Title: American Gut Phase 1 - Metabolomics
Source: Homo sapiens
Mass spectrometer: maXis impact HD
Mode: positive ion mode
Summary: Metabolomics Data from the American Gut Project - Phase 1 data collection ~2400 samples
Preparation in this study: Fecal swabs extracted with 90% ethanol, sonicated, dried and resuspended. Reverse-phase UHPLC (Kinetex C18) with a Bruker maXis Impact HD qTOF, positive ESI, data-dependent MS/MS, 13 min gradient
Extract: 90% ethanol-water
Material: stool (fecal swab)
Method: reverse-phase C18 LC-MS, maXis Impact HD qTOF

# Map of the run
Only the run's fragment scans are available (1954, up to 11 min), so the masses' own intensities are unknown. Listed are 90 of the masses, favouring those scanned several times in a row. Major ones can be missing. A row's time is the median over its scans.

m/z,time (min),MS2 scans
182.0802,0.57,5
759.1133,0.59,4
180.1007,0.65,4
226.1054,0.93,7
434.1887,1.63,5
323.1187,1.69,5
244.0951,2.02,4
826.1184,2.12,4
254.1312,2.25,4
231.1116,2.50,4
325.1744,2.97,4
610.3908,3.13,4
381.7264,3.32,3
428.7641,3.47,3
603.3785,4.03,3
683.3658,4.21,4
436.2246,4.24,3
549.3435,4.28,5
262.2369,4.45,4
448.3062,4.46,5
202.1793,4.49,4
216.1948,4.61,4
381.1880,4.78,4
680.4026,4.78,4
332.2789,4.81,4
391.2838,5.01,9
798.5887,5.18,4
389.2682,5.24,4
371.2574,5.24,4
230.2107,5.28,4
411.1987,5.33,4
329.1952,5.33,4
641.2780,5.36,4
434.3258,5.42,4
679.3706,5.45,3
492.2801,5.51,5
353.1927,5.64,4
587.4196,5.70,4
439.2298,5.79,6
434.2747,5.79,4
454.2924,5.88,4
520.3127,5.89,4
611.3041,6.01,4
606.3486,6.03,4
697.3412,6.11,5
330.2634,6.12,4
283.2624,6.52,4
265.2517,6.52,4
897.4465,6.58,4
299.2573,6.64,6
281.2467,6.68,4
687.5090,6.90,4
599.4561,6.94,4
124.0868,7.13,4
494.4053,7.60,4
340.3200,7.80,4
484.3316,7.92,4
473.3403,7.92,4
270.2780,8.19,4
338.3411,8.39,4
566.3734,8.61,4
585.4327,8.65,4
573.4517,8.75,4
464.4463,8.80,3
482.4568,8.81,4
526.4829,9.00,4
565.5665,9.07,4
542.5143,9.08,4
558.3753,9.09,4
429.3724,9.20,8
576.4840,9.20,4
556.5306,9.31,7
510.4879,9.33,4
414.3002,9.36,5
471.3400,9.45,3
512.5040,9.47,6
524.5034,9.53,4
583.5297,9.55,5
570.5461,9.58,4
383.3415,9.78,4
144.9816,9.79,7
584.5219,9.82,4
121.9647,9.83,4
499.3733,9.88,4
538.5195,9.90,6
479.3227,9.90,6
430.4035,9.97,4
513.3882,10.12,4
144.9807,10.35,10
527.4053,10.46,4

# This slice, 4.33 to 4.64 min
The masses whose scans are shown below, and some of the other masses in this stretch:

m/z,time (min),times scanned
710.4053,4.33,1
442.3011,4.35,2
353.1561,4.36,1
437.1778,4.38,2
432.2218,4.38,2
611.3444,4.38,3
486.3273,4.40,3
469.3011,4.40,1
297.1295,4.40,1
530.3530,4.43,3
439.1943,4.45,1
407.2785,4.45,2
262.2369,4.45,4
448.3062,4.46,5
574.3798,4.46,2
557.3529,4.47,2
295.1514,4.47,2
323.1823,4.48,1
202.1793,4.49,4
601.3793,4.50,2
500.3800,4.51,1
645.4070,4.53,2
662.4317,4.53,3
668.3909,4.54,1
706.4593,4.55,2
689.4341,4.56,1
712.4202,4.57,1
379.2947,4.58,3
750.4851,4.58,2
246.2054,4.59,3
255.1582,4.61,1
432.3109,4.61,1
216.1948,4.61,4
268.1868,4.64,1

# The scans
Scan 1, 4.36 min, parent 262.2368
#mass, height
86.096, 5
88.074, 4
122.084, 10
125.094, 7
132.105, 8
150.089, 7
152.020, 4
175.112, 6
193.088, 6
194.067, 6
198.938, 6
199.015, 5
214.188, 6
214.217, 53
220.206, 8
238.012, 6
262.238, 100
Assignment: Best ion formula, uncertain: C14H32NO3+. This scan alone may not settle the call.

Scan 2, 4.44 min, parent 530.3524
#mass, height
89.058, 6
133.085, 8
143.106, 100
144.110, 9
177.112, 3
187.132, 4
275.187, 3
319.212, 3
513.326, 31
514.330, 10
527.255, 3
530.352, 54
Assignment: Likely CCCCCC(=O)OCCOCCOCCOCCOCCOCCOCCOCCOCCO (C24H48O11, [M+NH4]+). Estimated probability 0.70. Likely class: Fatty Acyls.
Chance of each structure for C24H48O11 [M+NH4]+: CCCCCC(=O)OCCOCCOCCOCCOCCOCCOCCOCCOCCO 0.70; not listed 0.30

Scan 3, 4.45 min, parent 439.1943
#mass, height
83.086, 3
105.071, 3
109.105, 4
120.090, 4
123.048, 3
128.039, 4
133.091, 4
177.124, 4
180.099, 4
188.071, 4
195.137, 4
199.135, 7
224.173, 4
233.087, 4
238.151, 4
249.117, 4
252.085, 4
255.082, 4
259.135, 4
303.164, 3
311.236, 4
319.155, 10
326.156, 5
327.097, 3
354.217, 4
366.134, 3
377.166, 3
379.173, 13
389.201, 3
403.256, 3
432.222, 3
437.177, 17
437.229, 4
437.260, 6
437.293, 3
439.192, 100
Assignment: Best ion formula, uncertain: C20H32NaO9+. This scan alone may not settle the call.

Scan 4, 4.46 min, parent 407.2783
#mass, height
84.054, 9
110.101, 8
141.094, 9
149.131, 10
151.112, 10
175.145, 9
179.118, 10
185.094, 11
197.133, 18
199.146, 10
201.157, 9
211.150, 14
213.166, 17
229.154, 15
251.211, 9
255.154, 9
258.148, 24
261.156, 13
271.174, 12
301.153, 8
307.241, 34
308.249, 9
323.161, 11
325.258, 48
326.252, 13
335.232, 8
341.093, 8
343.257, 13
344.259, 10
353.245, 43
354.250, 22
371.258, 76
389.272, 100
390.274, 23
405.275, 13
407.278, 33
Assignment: C24H39O5+; most likely C24H38O5 as [M+H]+. No structure assigned.

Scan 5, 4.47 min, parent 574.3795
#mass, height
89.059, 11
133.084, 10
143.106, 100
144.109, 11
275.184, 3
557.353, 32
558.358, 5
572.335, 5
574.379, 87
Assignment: [M+NH4]+ of C26H52O12; best candidate, uncertain: CCCCCC(=O)OCCOCCOCCOCCOCCOCCOCCOCCOCCOCCO. Estimated probability 0.69. Likely class: Fatty Acyls.
Chance of each structure for C26H52O12 [M+NH4]+: CCCCCC(=O)OCCOCCOCCOCCOCCOCCOCCOCCOCCOCCO 0.69; CCC(C)(C)C(=O)OCCOCCOCCOCCOCCOCCOCCOCCOCCOCCO 0.04; not listed 0.27

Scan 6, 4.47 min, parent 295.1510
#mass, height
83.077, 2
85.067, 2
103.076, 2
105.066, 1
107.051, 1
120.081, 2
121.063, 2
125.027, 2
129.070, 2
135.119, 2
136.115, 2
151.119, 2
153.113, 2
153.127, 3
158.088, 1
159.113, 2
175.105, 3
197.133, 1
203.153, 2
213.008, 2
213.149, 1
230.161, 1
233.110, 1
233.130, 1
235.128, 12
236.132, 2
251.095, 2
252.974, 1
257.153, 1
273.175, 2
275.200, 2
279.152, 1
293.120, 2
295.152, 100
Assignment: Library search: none. Formula: undetermined. Precursor loses C2H4O2 to 235.128. Fragments with one fitting formula: 153.127 C10H17O+, 120.081 C8H10N+, 103.076 C5H11O2+. Possible markers: 120.081 (phenylalanine immonium).

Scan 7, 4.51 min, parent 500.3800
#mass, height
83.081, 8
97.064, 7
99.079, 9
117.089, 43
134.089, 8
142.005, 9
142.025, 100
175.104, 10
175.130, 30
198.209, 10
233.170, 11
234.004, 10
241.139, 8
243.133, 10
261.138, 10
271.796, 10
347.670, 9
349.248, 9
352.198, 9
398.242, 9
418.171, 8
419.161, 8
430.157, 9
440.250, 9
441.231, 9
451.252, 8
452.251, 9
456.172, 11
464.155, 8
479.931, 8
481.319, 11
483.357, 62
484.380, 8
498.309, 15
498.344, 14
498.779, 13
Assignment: Ion formula C24H54NO9+; adduct and structure open. This scan alone may not settle the call.

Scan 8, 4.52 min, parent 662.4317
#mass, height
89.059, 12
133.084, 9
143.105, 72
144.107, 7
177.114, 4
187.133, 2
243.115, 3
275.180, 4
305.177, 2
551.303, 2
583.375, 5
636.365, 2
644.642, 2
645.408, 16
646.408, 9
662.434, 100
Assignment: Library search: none. Candidate ion formulas, none certain: C36H60N3O8+, score 0.13. Fragments with one fitting formula: 89.059 C4H9O2+. Possible markers: 89.059 (polyethylene glycol unit).

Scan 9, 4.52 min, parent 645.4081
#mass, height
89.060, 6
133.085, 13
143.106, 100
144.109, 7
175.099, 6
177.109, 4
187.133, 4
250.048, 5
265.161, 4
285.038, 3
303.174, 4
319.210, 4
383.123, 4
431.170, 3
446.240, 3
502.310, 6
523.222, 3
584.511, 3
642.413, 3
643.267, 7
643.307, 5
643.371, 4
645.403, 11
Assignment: Ion formula C30H61O14+; adduct and structure open. This scan alone may not settle the call. Estimated probability 0.90.
Chance of each structure for C30H60O14 [M+H]+: CCCCCC(=O)OCCOCCOCCOCCOCCOCCOCCOCCOCCOCCOCCOCCO 0.11; not listed 0.89

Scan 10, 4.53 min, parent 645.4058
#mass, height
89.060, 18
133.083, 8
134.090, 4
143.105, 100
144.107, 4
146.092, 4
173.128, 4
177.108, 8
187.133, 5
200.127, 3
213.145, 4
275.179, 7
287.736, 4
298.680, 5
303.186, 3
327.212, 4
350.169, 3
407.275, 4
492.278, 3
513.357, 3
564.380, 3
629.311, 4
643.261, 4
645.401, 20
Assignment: Ion formula C30H61O14+; adduct and structure open. Estimated probability 0.92.
Chance of each structure for C30H60O14 [M+H]+: CCCCCC(=O)OCCOCCOCCOCCOCCOCCOCCOCCOCCOCCOCCOCCO 0.14; not listed 0.86

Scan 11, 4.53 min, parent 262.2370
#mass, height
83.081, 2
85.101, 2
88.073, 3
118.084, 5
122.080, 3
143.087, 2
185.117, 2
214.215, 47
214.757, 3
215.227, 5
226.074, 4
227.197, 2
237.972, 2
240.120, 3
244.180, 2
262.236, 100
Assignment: Best ion formula, uncertain: C14H32NO3+. This scan alone may not settle the call. Estimated probability 0.77.

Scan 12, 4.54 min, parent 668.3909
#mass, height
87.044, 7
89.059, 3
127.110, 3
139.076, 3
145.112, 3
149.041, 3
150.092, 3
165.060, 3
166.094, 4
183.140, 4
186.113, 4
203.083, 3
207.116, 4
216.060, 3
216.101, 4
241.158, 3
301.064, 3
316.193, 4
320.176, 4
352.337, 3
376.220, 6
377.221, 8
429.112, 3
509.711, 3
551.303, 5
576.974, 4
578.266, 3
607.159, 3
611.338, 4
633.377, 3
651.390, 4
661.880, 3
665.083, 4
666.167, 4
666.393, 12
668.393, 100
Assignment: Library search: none. Formula: undetermined. Fragments with one fitting formula: 89.059 C4H9O2+, 87.044 C4H7O2+. Possible markers: 89.059 (polyethylene glycol unit).

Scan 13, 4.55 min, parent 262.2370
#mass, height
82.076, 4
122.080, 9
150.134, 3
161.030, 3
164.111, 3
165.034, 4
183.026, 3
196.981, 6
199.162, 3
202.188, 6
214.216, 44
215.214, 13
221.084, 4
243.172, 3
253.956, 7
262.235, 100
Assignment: Best ion formula, uncertain: C14H32NO3+. Estimated probability 0.56.

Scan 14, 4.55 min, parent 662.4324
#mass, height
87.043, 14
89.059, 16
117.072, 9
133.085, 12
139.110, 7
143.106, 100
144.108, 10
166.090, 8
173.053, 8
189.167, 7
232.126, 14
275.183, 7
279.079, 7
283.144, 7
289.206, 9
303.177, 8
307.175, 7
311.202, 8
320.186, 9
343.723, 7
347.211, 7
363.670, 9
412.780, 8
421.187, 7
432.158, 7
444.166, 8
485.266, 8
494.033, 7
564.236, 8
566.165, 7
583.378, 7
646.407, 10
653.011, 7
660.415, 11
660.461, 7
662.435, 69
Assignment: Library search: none. Formula: undetermined. Fragments with one fitting formula: 89.059 C4H9O2+, 87.043 C4H7O2+. Possible markers: 89.059 (polyethylene glycol unit).

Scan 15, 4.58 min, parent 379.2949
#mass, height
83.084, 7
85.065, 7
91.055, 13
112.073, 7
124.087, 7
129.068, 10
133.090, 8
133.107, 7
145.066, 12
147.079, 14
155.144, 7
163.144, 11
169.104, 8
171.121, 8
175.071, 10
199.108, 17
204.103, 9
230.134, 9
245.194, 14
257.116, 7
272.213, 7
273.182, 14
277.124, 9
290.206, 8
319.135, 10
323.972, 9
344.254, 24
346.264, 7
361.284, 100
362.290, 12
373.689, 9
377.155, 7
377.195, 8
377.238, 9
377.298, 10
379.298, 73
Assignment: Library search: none. Candidate ion formulas, none certain: C22H39N2O3+, score 0.92. Top candidate: [M+H]+ of C22H38N2O3. Assuming C22H39N2O3+: peaks explained: 361.284 C22H37N2O2+, 147.079 C10H11O+. Precursor loses H2O to 361.284.

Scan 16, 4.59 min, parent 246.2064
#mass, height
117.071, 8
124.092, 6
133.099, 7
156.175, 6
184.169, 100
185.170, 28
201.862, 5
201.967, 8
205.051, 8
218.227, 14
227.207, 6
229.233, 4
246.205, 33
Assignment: Best ion formula, uncertain: C13H28NO3+. This ion alone may not settle the call. Estimated probability 0.61.

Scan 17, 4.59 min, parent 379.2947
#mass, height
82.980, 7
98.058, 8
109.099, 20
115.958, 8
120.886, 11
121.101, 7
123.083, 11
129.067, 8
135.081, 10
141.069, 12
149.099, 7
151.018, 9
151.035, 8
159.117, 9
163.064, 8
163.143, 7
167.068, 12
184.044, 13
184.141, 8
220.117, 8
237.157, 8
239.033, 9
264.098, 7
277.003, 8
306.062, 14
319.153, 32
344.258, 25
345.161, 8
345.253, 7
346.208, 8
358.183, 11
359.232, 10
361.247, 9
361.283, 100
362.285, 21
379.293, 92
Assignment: Peaks explained: 361.283 C22H37N2O2+, 344.258 C22H34NO2+, 141.069 C11H9+. Best ion formula, uncertain: C22H39N2O3+. Estimated probability 0.80.

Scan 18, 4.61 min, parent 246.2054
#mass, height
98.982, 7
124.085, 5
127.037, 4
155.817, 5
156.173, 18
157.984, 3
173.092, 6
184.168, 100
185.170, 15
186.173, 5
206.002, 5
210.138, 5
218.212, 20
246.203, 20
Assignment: C13H28NO3+; most likely C13H27NO3 as [M+H]+. No structure assigned. This scan alone may not settle the call. Estimated probability 0.79.

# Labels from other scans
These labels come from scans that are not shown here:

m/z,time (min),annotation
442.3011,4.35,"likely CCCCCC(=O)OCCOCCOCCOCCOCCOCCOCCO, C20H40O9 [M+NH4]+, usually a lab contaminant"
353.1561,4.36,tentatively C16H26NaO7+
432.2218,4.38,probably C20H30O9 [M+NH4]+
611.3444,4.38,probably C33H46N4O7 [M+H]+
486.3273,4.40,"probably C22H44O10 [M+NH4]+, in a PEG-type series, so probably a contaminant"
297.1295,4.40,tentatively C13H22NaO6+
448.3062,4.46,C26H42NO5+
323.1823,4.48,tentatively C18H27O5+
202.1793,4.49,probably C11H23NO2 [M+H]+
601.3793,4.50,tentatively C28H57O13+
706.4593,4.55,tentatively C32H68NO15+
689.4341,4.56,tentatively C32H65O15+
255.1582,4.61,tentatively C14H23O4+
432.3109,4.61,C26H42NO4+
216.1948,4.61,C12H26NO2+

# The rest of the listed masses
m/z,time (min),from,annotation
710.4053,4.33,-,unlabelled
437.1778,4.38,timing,probably [M+Na]+ of the molecule that gives 432.2218 (C20H30O9)
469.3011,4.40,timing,"probably [M+H]+ of the molecule that gives 486.3273 (C22H44O10), in a PEG-type series, so probably a contaminant"
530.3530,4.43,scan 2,"likely CCCCCC(=O)OCCOCCOCCOCCOCCOCCOCCOCCOCCO, C24H48O11 [M+NH4]+, usually a lab contaminant"
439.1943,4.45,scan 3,tentatively C20H32NaO9+
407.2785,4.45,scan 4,probably C24H38O5 [M+H]+
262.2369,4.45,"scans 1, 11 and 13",tentatively C14H32NO3+
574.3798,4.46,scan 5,"tentatively CCCCCC(=O)OCCOCCOCCOCCOCCOCCOCCOCCOCCOCCO, C26H52O12 [M+NH4]+, usually a lab contaminant"
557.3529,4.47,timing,"probably [M+H]+ of the molecule that gives 574.3798 (tentatively CCCCCC(=O)OCCOCCOCCOCCOCCOCCOCCOCCOCCOCCO), usually a lab contaminant"
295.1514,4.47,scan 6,unlabelled
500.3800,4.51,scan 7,probably C24H54NO9+
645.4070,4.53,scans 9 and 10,probably C30H61O14+
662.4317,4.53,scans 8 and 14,unlabelled
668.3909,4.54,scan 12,unlabelled
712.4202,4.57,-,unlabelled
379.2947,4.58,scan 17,tentatively C22H39N2O3+
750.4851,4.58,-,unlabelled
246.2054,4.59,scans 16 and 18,probably C13H27NO3 [M+H]+
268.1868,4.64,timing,probably [M+Na]+ of the molecule that gives 246.2054 (C13H27NO3)

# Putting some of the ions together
- At 4.38 min, 2 masses probably come from one molecule, C20H30O9: 432.2218 [M+NH4]+ and 437.1778 [M+Na]+.
- At 4.40 min, 2 masses probably come from one molecule, C22H44O10, in a PEG-type series, so probably a contaminant: 486.3273 [M+NH4]+ and 469.3011 [M+H]+.
- At 4.46 min, 2 masses probably come from one molecule, tentatively CCCCCC(=O)OCCOCCOCCOCCOCCOCCOCCOCCOCCOCCO (C26H52O12), usually a lab contaminant: 574.3798 [M+NH4]+ and 557.3529 [M+H]+.
- At 4.59 min, 2 masses probably come from one molecule, C13H27NO3: 246.2054 [M+H]+ and 268.1868 [M+Na]+.